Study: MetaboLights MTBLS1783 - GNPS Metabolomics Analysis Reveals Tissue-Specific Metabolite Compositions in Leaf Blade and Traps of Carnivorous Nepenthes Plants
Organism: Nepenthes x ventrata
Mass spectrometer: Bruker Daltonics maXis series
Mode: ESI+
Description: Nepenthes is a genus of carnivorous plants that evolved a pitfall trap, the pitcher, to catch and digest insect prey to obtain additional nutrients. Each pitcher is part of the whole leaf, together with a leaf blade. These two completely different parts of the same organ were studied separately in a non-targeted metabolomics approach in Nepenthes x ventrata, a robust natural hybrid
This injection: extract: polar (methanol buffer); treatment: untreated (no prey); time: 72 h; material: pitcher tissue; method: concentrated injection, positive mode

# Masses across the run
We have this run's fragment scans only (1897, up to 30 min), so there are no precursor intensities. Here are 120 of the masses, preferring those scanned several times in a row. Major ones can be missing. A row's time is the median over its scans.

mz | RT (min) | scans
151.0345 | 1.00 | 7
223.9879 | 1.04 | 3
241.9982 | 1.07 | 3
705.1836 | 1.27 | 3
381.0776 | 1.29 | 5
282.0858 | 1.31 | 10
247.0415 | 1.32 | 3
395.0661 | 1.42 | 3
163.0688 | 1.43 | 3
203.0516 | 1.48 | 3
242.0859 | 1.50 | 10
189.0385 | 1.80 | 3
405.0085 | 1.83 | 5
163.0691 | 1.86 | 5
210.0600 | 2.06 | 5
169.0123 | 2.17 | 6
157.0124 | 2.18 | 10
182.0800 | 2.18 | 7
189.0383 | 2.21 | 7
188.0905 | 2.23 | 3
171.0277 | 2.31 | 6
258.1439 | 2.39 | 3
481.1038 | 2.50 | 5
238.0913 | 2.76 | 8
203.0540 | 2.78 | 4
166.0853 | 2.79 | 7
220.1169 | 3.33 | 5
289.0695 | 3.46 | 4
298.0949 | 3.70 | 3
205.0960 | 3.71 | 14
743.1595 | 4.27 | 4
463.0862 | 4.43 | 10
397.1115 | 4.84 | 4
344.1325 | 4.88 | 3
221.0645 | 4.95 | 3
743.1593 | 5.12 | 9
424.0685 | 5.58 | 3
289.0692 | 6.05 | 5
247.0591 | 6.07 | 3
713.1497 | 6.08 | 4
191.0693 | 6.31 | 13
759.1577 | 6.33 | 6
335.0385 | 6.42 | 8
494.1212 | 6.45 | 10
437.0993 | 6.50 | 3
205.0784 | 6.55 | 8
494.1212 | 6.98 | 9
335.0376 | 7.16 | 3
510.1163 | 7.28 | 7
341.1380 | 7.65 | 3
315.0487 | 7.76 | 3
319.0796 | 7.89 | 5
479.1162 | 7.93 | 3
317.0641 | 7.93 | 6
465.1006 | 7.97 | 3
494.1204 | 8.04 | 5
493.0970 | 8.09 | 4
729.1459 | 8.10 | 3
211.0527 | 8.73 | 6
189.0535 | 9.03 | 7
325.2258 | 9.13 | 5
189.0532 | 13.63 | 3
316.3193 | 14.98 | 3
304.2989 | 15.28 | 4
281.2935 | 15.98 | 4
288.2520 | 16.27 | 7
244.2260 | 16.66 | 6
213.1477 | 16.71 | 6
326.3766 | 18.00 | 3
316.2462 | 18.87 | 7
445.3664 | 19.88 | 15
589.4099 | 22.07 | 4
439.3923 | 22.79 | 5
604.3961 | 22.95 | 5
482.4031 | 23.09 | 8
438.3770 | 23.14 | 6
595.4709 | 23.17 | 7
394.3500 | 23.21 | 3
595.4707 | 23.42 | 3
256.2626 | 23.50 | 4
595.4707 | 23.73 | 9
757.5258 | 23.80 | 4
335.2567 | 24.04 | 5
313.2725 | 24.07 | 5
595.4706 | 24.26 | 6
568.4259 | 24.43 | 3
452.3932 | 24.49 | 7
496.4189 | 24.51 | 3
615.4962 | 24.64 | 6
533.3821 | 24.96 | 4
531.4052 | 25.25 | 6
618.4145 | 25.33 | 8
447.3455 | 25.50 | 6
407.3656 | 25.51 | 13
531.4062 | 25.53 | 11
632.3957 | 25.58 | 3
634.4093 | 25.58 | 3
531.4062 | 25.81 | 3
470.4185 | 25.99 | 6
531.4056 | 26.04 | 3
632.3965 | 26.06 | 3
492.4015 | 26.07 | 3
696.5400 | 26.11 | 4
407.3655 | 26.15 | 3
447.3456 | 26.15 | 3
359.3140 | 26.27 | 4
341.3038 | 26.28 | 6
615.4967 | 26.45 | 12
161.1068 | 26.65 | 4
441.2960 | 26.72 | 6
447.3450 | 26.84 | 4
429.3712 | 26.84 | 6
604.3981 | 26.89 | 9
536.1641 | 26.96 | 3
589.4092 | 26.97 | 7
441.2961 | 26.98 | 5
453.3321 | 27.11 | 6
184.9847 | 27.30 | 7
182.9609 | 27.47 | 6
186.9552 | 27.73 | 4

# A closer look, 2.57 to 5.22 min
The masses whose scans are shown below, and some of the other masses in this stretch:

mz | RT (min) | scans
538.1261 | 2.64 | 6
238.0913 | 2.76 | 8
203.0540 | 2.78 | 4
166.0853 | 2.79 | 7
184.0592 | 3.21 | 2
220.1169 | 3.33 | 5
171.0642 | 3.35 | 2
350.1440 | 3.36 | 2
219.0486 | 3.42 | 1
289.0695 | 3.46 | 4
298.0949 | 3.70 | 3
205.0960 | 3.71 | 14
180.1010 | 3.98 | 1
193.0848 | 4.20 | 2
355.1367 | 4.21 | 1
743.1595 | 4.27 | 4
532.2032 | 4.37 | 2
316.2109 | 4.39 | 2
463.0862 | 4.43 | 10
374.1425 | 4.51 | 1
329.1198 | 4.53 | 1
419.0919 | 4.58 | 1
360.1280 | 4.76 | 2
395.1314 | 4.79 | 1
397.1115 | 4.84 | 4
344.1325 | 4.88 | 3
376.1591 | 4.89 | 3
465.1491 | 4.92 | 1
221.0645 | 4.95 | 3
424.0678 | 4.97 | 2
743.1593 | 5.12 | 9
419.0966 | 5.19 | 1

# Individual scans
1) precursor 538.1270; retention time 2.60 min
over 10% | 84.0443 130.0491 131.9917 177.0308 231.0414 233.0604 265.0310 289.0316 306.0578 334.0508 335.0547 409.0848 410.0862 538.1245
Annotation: Mass differences fit C5H7NO3 to 409.0848. By mass alone: 130.0491 C5H8NO3+, 84.0443 C4H6NO+. Commonly read as 84.0443 (glutamate or glutamine fragment), though other structures fit.

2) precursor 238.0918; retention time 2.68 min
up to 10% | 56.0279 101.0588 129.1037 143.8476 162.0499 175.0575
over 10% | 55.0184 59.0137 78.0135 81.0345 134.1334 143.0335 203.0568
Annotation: Ion C8H16NO7+, likely [M+NH4]+ of C8H12O7; structure open. This scan alone may not settle the call.
Peaks: 55.0184 = C3H3O+; 59.0137 = C2H3O2+; 101.0588 = C5H9O2+; 143.0335 = C6H7O4+

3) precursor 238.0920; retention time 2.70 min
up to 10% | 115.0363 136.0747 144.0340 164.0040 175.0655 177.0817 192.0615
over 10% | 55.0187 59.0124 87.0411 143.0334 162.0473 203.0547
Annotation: Ion C8H16NO7+, likely [M+NH4]+ of C8H12O7; structure open.
Ranked candidates for C8H12O7 [M+NH4]+: dimethyl (2R)-2-(formyloxymethyl)-2-hydroxybutanedioate, COC(=O)CC(O)(COC=O)C(=O)OC, p=7%; dimethyl citrate, COC(=O)CC(O)(CC(=O)O)C(=O)OC, p=6%; none of these, p=87%
Peaks: 55.0187 = C3H3O+; 59.0124 = C2H3O2+; 143.0334 = C6H7O4+; 203.0547 = C8H11O6+ loss of H2O + NH3

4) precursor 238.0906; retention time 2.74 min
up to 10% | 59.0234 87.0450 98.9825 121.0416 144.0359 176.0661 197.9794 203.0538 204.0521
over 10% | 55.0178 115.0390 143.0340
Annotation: Ion C8H16NO7+, likely [M+NH4]+ of C8H12O7; structure open. This scan alone may not settle the call.
Peaks: 55.0178 = C3H3O+; 87.0450 = C4H7O2+; 115.0390 = C5H7O3+; 143.0340 = C6H7O4+; 203.0538 = C8H11O6+ loss of H2O + NH3

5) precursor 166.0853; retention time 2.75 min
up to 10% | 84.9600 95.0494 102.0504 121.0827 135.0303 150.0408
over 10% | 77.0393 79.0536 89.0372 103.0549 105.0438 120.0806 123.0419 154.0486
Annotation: Ion C9H12NO2+, likely [M+H]+ of C9H11NO2; structure open.
Ranked candidates for C9H11NO2 [M+H]+: Phenylalanine, NC(Cc1ccccc1)C(=O)O, p=13%; 2-(3-aminophenyl)propanoic Acid, CC(C(=O)O)c1cccc(N)c1, p=4%; none of these, p=83%
Peaks: 77.0393 = C6H5+ loss of C3H7NO2; 79.0536 = C6H7+ loss of C3H5NO2; 95.0494 = C6H7O+ loss of C3H5NO; 103.0549 = C8H7+ loss of CH5NO2; 120.0806 = C8H10N+ loss of CH2O2

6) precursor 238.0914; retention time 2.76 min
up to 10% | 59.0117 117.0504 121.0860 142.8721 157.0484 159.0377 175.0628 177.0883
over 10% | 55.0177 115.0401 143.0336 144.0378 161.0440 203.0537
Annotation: Ion C8H16NO7+, likely [M+NH4]+ of C8H12O7; structure open.
Ranked candidates for C8H12O7 [M+NH4]+: dimethyl (2R)-2-(formyloxymethyl)-2-hydroxybutanedioate, COC(=O)CC(O)(COC=O)C(=O)OC, p=7%; dimethyl citrate, COC(=O)CC(O)(CC(=O)O)C(=O)OC, p=6%; none of these, p=87%
Peaks: 55.0177 = C3H3O+; 59.0117 = C2H3O2+; 121.0860 = C5H13O3+; 143.0336 = C6H7O4+; 157.0484 = C7H9O4+; 161.0440 = C6H9O5+ loss of C2H7NO2; 203.0537 = C8H11O6+ loss of H2O + NH3

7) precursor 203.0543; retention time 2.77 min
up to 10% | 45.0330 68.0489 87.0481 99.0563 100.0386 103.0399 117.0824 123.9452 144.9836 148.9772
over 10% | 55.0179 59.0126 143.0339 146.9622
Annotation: Appears at about the same time as scan 2, and the two masses fit one molecule, C8H12O7, as [M+NH4]+ there and [M+H-H2O]+ here. The ion is then C8H11O6+.
Peaks: 45.0330 = C2H5O+; 55.0179 = C3H3O+; 59.0126 = C2H3O2+; 103.0399 = C4H7O3+; 143.0339 = C6H7O4+ loss of C2H4O2

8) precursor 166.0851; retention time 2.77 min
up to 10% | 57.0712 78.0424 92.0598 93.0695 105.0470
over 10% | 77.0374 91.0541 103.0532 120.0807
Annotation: Best structure, with high confidence: Phenylalanine, NC(Cc1ccccc1)C(=O)O (C9H11NO2, [M+H]+). Likely class: Carboxylic acids and derivatives.
Ranked candidates for C9H11NO2 [M+H]+: Phenylalanine, NC(Cc1ccccc1)C(=O)O, p=91%; none of these, p=9%
Peaks: 77.0374 = C6H5+ phenyl; 91.0541 = C7H7+ benzyl/tropylium; 93.0695 = C7H9+ (*Cc1ccccc1); 103.0532 = C8H7+ loss of CH5NO2; 120.0807 = C8H10N+ phenylalanine immonium

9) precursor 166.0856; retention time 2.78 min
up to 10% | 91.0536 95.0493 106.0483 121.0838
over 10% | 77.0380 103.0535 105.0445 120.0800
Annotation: Best structure, with high confidence: Phenylalanine, NC(Cc1ccccc1)C(=O)O (C9H11NO2, [M+H]+). Likely class: Carboxylic acids and derivatives.
Ranked candidates for C9H11NO2 [M+H]+: Phenylalanine, NC(Cc1ccccc1)C(=O)O, p=92%; none of these, p=8%
Peaks: 77.0380 = C6H5+ phenyl; 91.0536 = C7H7+ benzyl/tropylium; 95.0493 = C6H7O+ loss of C3H5NO; 103.0535 = C8H7+ loss of CH5NO2; 120.0800 = C8H10N+ phenylalanine immonium

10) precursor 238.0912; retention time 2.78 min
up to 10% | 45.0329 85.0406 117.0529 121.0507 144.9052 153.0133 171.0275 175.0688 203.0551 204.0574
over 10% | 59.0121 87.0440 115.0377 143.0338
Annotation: Tentative composition C8H16NO7+.
Ranked candidates for C8H12O7 [M+NH4]+: dimethyl citrate, COC(=O)CC(O)(CC(=O)O)C(=O)OC, p=36%; none of these, p=64%
Peaks: 45.0329 = C2H5O+; 59.0121 = C2H3O2+; 87.0440 = C4H7O2+; 143.0338 = C6H7O4+; 171.0275 = C7H7O5+; 203.0551 = C8H11O6+ loss of H2O + NH3

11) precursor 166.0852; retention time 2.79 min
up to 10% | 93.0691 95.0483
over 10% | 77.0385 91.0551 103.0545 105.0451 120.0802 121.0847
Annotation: Best structure, with high confidence: Phenylalanine, NC(Cc1ccccc1)C(=O)O (C9H11NO2, [M+H]+). Likely class: Carboxylic acids and derivatives.
Ranked candidates for C9H11NO2 [M+H]+: Phenylalanine, NC(Cc1ccccc1)C(=O)O, p=92%; none of these, p=8%
Peaks: 77.0385 = C6H5+ phenyl; 91.0551 = C7H7+ benzyl/tropylium; 93.0691 = C7H9+ (*Cc1ccccc1); 95.0483 = C6H7O+ loss of C3H5NO; 103.0545 = C8H7+ loss of CH5NO2; 120.0802 = C8H10N+ phenylalanine immonium

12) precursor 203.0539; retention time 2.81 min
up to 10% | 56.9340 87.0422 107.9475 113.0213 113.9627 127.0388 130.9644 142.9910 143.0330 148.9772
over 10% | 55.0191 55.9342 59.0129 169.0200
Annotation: Appears at about the same time as scan 2, and the two masses fit one molecule, C8H12O7, as [M+NH4]+ there and [M+H-H2O]+ here. That would make the ion C8H11O6+.
Ranked candidates for C8H10O6 [M+H]+: 2-(3-ethoxy-4-hydroxy-5-oxo-2H-furan-2-yl)acetic acid, CCOC1=C(O)C(=O)OC1CC(=O)O, p=8%; 3,3-diformyloxypropyl prop-2-enoate, C=CC(=O)OCCC(OC=O)OC=O, p=6%; O=C1OC(C(O)CO)C2=C1OCCO2, p=6%; none of these, p=80%
Peaks: 59.0129 = C2H3O2+; 127.0388 = C6H7O3+ loss of C2H4O3; 143.0330 = C6H7O4+ loss of C2H4O2

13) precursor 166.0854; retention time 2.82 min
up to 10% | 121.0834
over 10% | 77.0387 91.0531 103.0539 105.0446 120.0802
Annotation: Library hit: Phenylalanine; C9H11NO2; [M+H]+; NC(Cc1ccccc1)C(=O)O. Regioisomers cannot be ruled out by MS2. Class: Carboxylic acids and derivatives.
Peaks: 77.0387 = C6H5+ phenyl; 91.0531 = C7H7+ benzyl/tropylium; 103.0539 = C8H7+ loss of CH5NO2; 120.0802 = C8H10N+ phenylalanine immonium

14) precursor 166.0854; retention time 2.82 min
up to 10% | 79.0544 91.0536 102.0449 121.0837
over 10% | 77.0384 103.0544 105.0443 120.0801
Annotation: C9H11NO2, seen as [M+H]+. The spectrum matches Phenylalanine, NC(Cc1ccccc1)C(=O)O (MSI level 2). Class: Carboxylic acids and derivatives.
Peaks: 77.0384 = C6H5+ phenyl; 79.0544 = C6H7+ (*c1ccccc1); 91.0536 = C7H7+ benzyl/tropylium; 103.0544 = C8H7+ loss of CH5NO2; 120.0801 = C8H10N+ phenylalanine immonium

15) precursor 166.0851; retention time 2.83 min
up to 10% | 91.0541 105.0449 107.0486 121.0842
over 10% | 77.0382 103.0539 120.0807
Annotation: Best structure, with high confidence: Phenylalanine, NC(Cc1ccccc1)C(=O)O (C9H11NO2, [M+H]+). Likely class: Carboxylic acids and derivatives.
Ranked candidates for C9H11NO2 [M+H]+: Phenylalanine, NC(Cc1ccccc1)C(=O)O, p=93%; none of these, p=7%
Peaks: 77.0382 = C6H5+ phenyl; 91.0541 = C7H7+ benzyl/tropylium; 103.0539 = C8H7+ loss of CH5NO2; 107.0486 = C7H7O+ loss of C2H5NO; 120.0807 = C8H10N+ phenylalanine immonium

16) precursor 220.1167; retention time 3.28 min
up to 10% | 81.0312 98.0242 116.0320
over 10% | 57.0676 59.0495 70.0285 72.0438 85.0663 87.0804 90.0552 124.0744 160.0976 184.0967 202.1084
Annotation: Tentative: pantothenic acid (C9H17NO5, [M+H]+), CC(C)(CO)C(O)C(=O)NCCC(=O)O, or a close isomer. Class: Organic oxygen compounds > Organooxygen compounds.
Peaks: 59.0495 = C3H7O+; 70.0285 = C3H4NO+; 72.0438 = C3H6NO+; 87.0804 = C5H11O+; 90.0552 = C3H8NO2+; 98.0242 = C4H4NO2+; 160.0976 = C7H14NO3+ loss of C2H4O2; 184.0967 = C9H14NO3+ loss of 2 H2O; 202.1084 = C9H16NO4+ loss of H2O

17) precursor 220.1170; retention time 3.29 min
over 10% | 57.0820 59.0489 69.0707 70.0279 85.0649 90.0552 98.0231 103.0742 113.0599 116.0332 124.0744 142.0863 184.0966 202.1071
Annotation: C9H17NO5, [M+H]+: pantothenic acid or an isomer (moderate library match). C(=O)(O)CCNC(=O)C(O)C(C)(C)CO. Class: Organic oxygen compounds > Organooxygen compounds.
Peaks: 59.0489 = C3H7O+; 69.0707 = C5H9+; 70.0279 = C3H4NO+; 85.0649 = C5H9O+; 90.0552 = C3H8NO2+; 98.0231 = C4H4NO2+; 103.0742 = C5H11O2+; 113.0599 = C6H9O2+; 116.0332 = C4H6NO3+; 142.0863 = C7H12NO2+ loss of C2H6O3; 184.0966 = C9H14NO3+ loss of 2 H2O; 202.1071 = C9H16NO4+ loss of H2O

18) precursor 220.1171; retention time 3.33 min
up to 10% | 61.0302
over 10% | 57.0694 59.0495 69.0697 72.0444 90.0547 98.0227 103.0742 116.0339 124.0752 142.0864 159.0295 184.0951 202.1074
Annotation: Formula C9H17NO5, ion [M+H]+. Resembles pantothenic acid (CC(C)(CO)C(O)C(=O)NCCC(=O)O) but not peak for peak; possibly an isomer. (Organooxygen compounds).
Peaks: 57.0694 = C4H9+; 59.0495 = C3H7O+; 69.0697 = C5H9+; 72.0444 = C3H6NO+; 90.0547 = C3H8NO2+; 98.0227 = C4H4NO2+; 103.0742 = C5H11O2+; 116.0339 = C4H6NO3+; 124.0752 = C7H10NO+; 142.0864 = C7H12NO2+ loss of C2H6O3; 202.1074 = C9H16NO4+ loss of H2O

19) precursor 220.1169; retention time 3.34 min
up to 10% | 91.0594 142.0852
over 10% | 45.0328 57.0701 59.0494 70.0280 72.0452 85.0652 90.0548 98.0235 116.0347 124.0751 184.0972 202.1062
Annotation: Formula C9H17NO5, ion [M+H]+. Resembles pantothenic acid (CC(C)(CO)C(O)C(=O)NCCC(=O)O) but not peak for peak; possibly an isomer. Class: Organooxygen compounds.
Peaks: 57.0701 = C4H9+; 59.0494 = C3H7O+; 70.0280 = C3H4NO+; 72.0452 = C3H6NO+; 85.0652 = C5H9O+; 90.0548 = C3H8NO2+; 98.0235 = C4H4NO2+; 116.0347 = C4H6NO3+; 124.0751 = C7H10NO+; 142.0852 = C7H12NO2+ loss of C2H6O3; 184.0972 = C9H14NO3+ loss of 2 H2O; 202.1062 = C9H16NO4+ loss of H2O

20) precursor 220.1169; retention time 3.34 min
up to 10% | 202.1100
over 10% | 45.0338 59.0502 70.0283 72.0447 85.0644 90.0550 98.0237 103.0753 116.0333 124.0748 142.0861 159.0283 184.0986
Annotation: Tentative: pantothenic acid (C9H17NO5, [M+H]+), CC(C)(CO)C(O)C(=O)NCCC(=O)O, or a close isomer. Compound class: Organic oxygen compounds / Organooxygen compounds.
Peaks: 59.0502 = C3H7O+; 70.0283 = C3H4NO+; 72.0447 = C3H6NO+; 85.0644 = C5H9O+; 90.0550 = C3H8NO2+; 98.0237 = C4H4NO2+; 103.0753 = C5H11O2+; 116.0333 = C4H6NO3+; 124.0748 = C7H10NO+; 142.0861 = C7H12NO2+ loss of C2H6O3

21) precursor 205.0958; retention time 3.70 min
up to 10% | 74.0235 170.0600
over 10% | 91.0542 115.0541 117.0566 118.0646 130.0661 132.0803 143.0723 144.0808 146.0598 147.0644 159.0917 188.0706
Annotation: Neutral formula C11H12N2O2 ([M+H]+); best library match Tryptophan, SMILES NC(Cc1c[nH]c2ccccc12)C(=O)O. No standard was run, so an isomer is possible. Compound class: Organoheterocyclic compounds > Indoles and derivatives.
Peaks: 91.0542 = C7H7+; 115.0541 = C9H7+ loss of C2H6N2O2; 117.0566 = C8H7N+•; 118.0646 = C8H8N+ (*c1c[nH]c2ccccc12); 132.0803 = C9H10N+ (*Cc1c[nH]c2ccccc12); 143.0723 = C10H9N+•; 144.0808 = C10H10N+ loss of CH3NO2; 146.0598 = C9H8NO+ loss of C2H5NO; 159.0917 = C10H11N2+ tryptophan immonium; 170.0600 = C11H8NO+ loss of H2O + NH3; 188.0706 = C11H10NO2+ loss of NH3

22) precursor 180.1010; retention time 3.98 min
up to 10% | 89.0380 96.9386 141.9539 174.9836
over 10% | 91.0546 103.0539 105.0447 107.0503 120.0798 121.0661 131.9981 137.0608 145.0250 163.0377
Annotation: Ion C10H14NO2+, likely [M+H]+ of C10H13NO2; structure open.
Ranked candidates for C10H13NO2 [M+H]+: Methyl l-phenylalaninate, COC(=O)C(N)Cc1ccccc1, p=29%; none of these, p=71%
Peaks: 89.0380 = C7H5+ loss of C3H9NO2; 91.0546 = C7H7+ loss of C3H7NO2; 103.0539 = C8H7+ loss of C2H7NO2; 120.0798 = C8H10N+ loss of C2H4O2

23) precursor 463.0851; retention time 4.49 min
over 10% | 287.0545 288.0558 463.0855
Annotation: Composition C21H19O12+; not identified further. Likely class: Flavonoids.
Ranked candidates: O=C(O)C1OC(Oc2cc3c(O)cc(O)cc3[o+]c2-c2ccc(O)c(O)c2)C(O)C(O)C1O as [M]+, p=10%; O=C(O)C1OC(Oc2cc(O)c3cc(O)c(-c4ccc(O)c(O)c4)[o+]c3c2)C(O)C(O)C1O as [M]+, p=5%; Luteolin 7-glucuronide, O=C(O)C1OC(Oc2cc(O)c3c(=O)cc(-c4ccc(O)c(O)c4)oc3c2)C(O)C(O)C1O as [M+H]+, p=4%; none of these, p=81%
Peaks: 287.0545 = C15H11O6+; 463.0855 = precursor

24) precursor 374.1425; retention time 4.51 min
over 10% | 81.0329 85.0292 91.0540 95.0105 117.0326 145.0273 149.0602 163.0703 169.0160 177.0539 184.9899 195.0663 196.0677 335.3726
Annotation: Composition C16H24NO9+; not identified further. Likely class: Organooxygen compounds.
Peaks: 81.0329 = C5H5O+; 85.0292 = C4H5O2+; 91.0540 = C7H7+; 117.0326 = C8H5O+; 145.0273 = C9H5O2+; 149.0602 = C9H9O2+; 177.0539 = C10H9O3+; 195.0663 = C13H9NO+•

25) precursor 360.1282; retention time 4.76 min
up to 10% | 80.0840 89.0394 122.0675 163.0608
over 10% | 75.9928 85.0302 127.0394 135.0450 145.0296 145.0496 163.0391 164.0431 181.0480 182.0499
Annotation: Likely Glucocaffeic acid, O=C(O)C=Cc1ccc(OC2OC(CO)C(O)C(O)C2O)c(O)c1 or a close isomer (C15H18O9, [M+NH4]+). Likely class: Organooxygen compounds.
Ranked candidates for C15H18O9 [M+NH4]+: Glucocaffeic acid, O=C(O)C=Cc1ccc(OC2OC(CO)C(O)C(O)C2O)c(O)c1, p=21%; Caffeic acid 3-glucoside, O=C(O)C=Cc1ccc(O)c(OC2OC(CO)C(O)C(O)C2O)c1, p=21%; Caffeic acid hexoside, O=C(C=Cc1ccc(O)c(O)c1)OC1OC(CO)C(O)C(O)C1O, p=11%; none of these, p=47%
Peaks: 89.0394 = C7H5+; 127.0394 = C6H7O3+; 145.0496 = C6H9O4+; 163.0391 = C9H7O3+; 163.0608 = C6H11O5+; 181.0480 = C9H9O4+

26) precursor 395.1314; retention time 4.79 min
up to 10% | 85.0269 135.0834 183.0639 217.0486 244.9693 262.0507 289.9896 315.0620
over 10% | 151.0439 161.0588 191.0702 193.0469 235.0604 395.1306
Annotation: Tentative composition C17H24NaO9+. This scan alone may not settle the call.
Ranked candidates for C17H24O9 [M+Na]+: 1-[(pentanoyl)-phloroglucinyl]-glucopyranoside, CCCCC(=O)c1c(O)cc(O)cc1OC1OC(CO)C(O)C(O)C1O, p=10%; COc1cccc(OC)c1CCC(=O)OC1OC(CO)C(O)C(O)C1O, p=3%; none of these, p=87%
Peaks: 85.0269 = C2H6NaO2+; 161.0588 = C10H9O2+; 183.0639 = C9H11O4+; 191.0702 = C11H11O3+; 193.0469 = C8H10NaO4+; 217.0486 = C12H9O4+; 235.0604 = C12H11O5+; 395.1306 = precursor

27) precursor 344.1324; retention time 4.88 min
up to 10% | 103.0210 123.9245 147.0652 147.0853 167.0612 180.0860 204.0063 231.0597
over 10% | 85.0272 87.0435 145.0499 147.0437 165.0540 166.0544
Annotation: Ion C15H22NO8+, likely [M+NH4]+ of C15H18O8; structure open. Likely class: Organooxygen compounds.
Peaks: 85.0272 = C4H5O2+; 87.0435 = C4H7O2+; 145.0499 = C6H9O4+; 147.0437 = C9H7O2+; 147.0652 = C6H11O4+; 165.0540 = C9H9O3+; 180.0860 = C6H14NO5+

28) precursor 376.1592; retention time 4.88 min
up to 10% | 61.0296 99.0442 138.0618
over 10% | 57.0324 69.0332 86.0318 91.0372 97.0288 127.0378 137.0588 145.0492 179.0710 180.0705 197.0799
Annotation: Ion C16H26NO9+, likely [M+NH4]+ of C16H22O9; structure open.
Peaks: 57.0324 = C3H5O+; 69.0332 = C4H5O+; 97.0288 = C5H5O2+; 99.0442 = C5H7O2+; 127.0378 = C6H7O3+; 137.0588 = C8H9O2+; 145.0492 = C6H9O4+; 179.0710 = C10H11O3+; 197.0799 = C10H13O4+

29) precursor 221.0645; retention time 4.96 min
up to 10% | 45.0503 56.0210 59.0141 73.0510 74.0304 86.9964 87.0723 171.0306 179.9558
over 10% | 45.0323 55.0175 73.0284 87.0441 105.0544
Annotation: Ion C8H13O7+, likely [M+H]+ of C8H12O7; structure open.
Peaks: 45.0323 = C2H5O+; 55.0175 = C3H3O+; 73.0284 = C3H5O2+; 87.0441 = C4H7O2+; 105.0544 = C4H9O3+

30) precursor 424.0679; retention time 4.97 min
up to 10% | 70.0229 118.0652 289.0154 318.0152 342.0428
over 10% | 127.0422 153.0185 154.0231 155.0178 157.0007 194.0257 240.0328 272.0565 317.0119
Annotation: Ion C18H18NO9S+, likely [M+H]+ of C18H17NO9S; structure open. This scan alone may not settle the call.
Ranked candidates for C18H17NO9S [M+H]+: NC(CSc1c(C2Oc3cc(O)cc(O)c3C(=O)C2O)ccc(O)c1O)C(=O)O (in silico), p=10%; NC(CSc1cc(C2Oc3cc(O)cc(O)c3C(=O)C2O)cc(O)c1O)C(=O)O (in silico), p=3%; none of these, p=87%
Peaks: 118.0652 = C8H8N+; 127.0422 = C9H5N+•; 153.0185 = C7H5O4+; 157.0007 = C5H3NO5+•; 194.0257 = C9H8NO2S+; 240.0328 = C10H10NO4S+; 289.0154 = C14H9O5S+; 317.0119 = C15H9O6S+; 342.0428 = C17H12NO5S+

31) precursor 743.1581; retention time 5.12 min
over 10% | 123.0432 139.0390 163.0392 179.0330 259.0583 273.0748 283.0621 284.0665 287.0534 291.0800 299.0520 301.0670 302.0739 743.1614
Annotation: Tentative composition C36H32NaO16+. This scan alone may not settle the call.
Peaks: 123.0432 = C7H7O2+; 139.0390 = C7H7O3+; 163.0392 = C9H7O3+; 179.0330 = C9H7O4+; 283.0621 = C7H16NaO10+; 299.0520 = C14H12NaO6+; 301.0670 = C14H14NaO6+; 743.1614 = precursor

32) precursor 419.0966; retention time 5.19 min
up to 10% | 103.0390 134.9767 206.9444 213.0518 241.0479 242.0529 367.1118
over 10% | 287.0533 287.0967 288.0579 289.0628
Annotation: Composition C20H19O10+; not identified further. Likely class: Flavonoids. This scan alone may not settle the call.
Peaks: 103.0390 = C4H7O3+; 241.0479 = C14H9O4+; 287.0533 = C15H11O6+

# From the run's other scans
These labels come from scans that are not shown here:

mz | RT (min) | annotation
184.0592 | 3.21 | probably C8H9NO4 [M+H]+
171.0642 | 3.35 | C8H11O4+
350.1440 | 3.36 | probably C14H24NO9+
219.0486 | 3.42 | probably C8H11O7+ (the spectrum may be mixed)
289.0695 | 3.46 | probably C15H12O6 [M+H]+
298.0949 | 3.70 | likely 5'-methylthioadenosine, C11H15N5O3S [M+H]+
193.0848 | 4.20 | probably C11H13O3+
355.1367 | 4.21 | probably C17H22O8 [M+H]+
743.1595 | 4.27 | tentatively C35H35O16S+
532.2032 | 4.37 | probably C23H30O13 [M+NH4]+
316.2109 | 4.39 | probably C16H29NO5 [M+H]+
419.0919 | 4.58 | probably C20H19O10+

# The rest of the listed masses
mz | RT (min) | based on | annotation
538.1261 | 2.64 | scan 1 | unlabelled
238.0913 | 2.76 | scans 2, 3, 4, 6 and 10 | probably C8H12O7 [M+NH4]+
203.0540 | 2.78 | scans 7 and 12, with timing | probably [M+H-H2O]+ of the molecule that gives 238.0913 (C8H12O7)
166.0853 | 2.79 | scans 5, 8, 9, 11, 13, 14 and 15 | Phenylalanine, C9H11NO2 [M+H]+
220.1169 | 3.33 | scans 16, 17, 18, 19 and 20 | tentatively pantothenic acid or an isomer, C9H17NO5 [M+H]+
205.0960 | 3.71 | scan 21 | putatively Tryptophan, C11H12N2O2 [M+H]+
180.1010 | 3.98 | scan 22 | probably C10H13NO2 [M+H]+
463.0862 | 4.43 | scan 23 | C21H19O12+
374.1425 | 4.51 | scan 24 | C16H24NO9+
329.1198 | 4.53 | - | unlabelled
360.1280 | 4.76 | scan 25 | likely Glucocaffeic acid or an isomer, C15H18O9 [M+NH4]+
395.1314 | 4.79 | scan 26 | tentatively C17H24NaO9+
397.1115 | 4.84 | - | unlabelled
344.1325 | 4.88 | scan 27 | probably C15H18O8 [M+NH4]+
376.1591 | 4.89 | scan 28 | probably C16H22O9 [M+NH4]+
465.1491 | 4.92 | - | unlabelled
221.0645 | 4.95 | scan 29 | probably C8H12O7 [M+H]+
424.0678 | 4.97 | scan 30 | probably C18H17NO9S [M+H]+
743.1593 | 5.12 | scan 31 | tentatively C36H32NaO16+
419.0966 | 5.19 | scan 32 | probably C20H19O10+

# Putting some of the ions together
- At 2.76 min, 2 masses probably come from one molecule, C8H12O7: 238.0913 [M+NH4]+ and 203.0540 [M+H-H2O]+.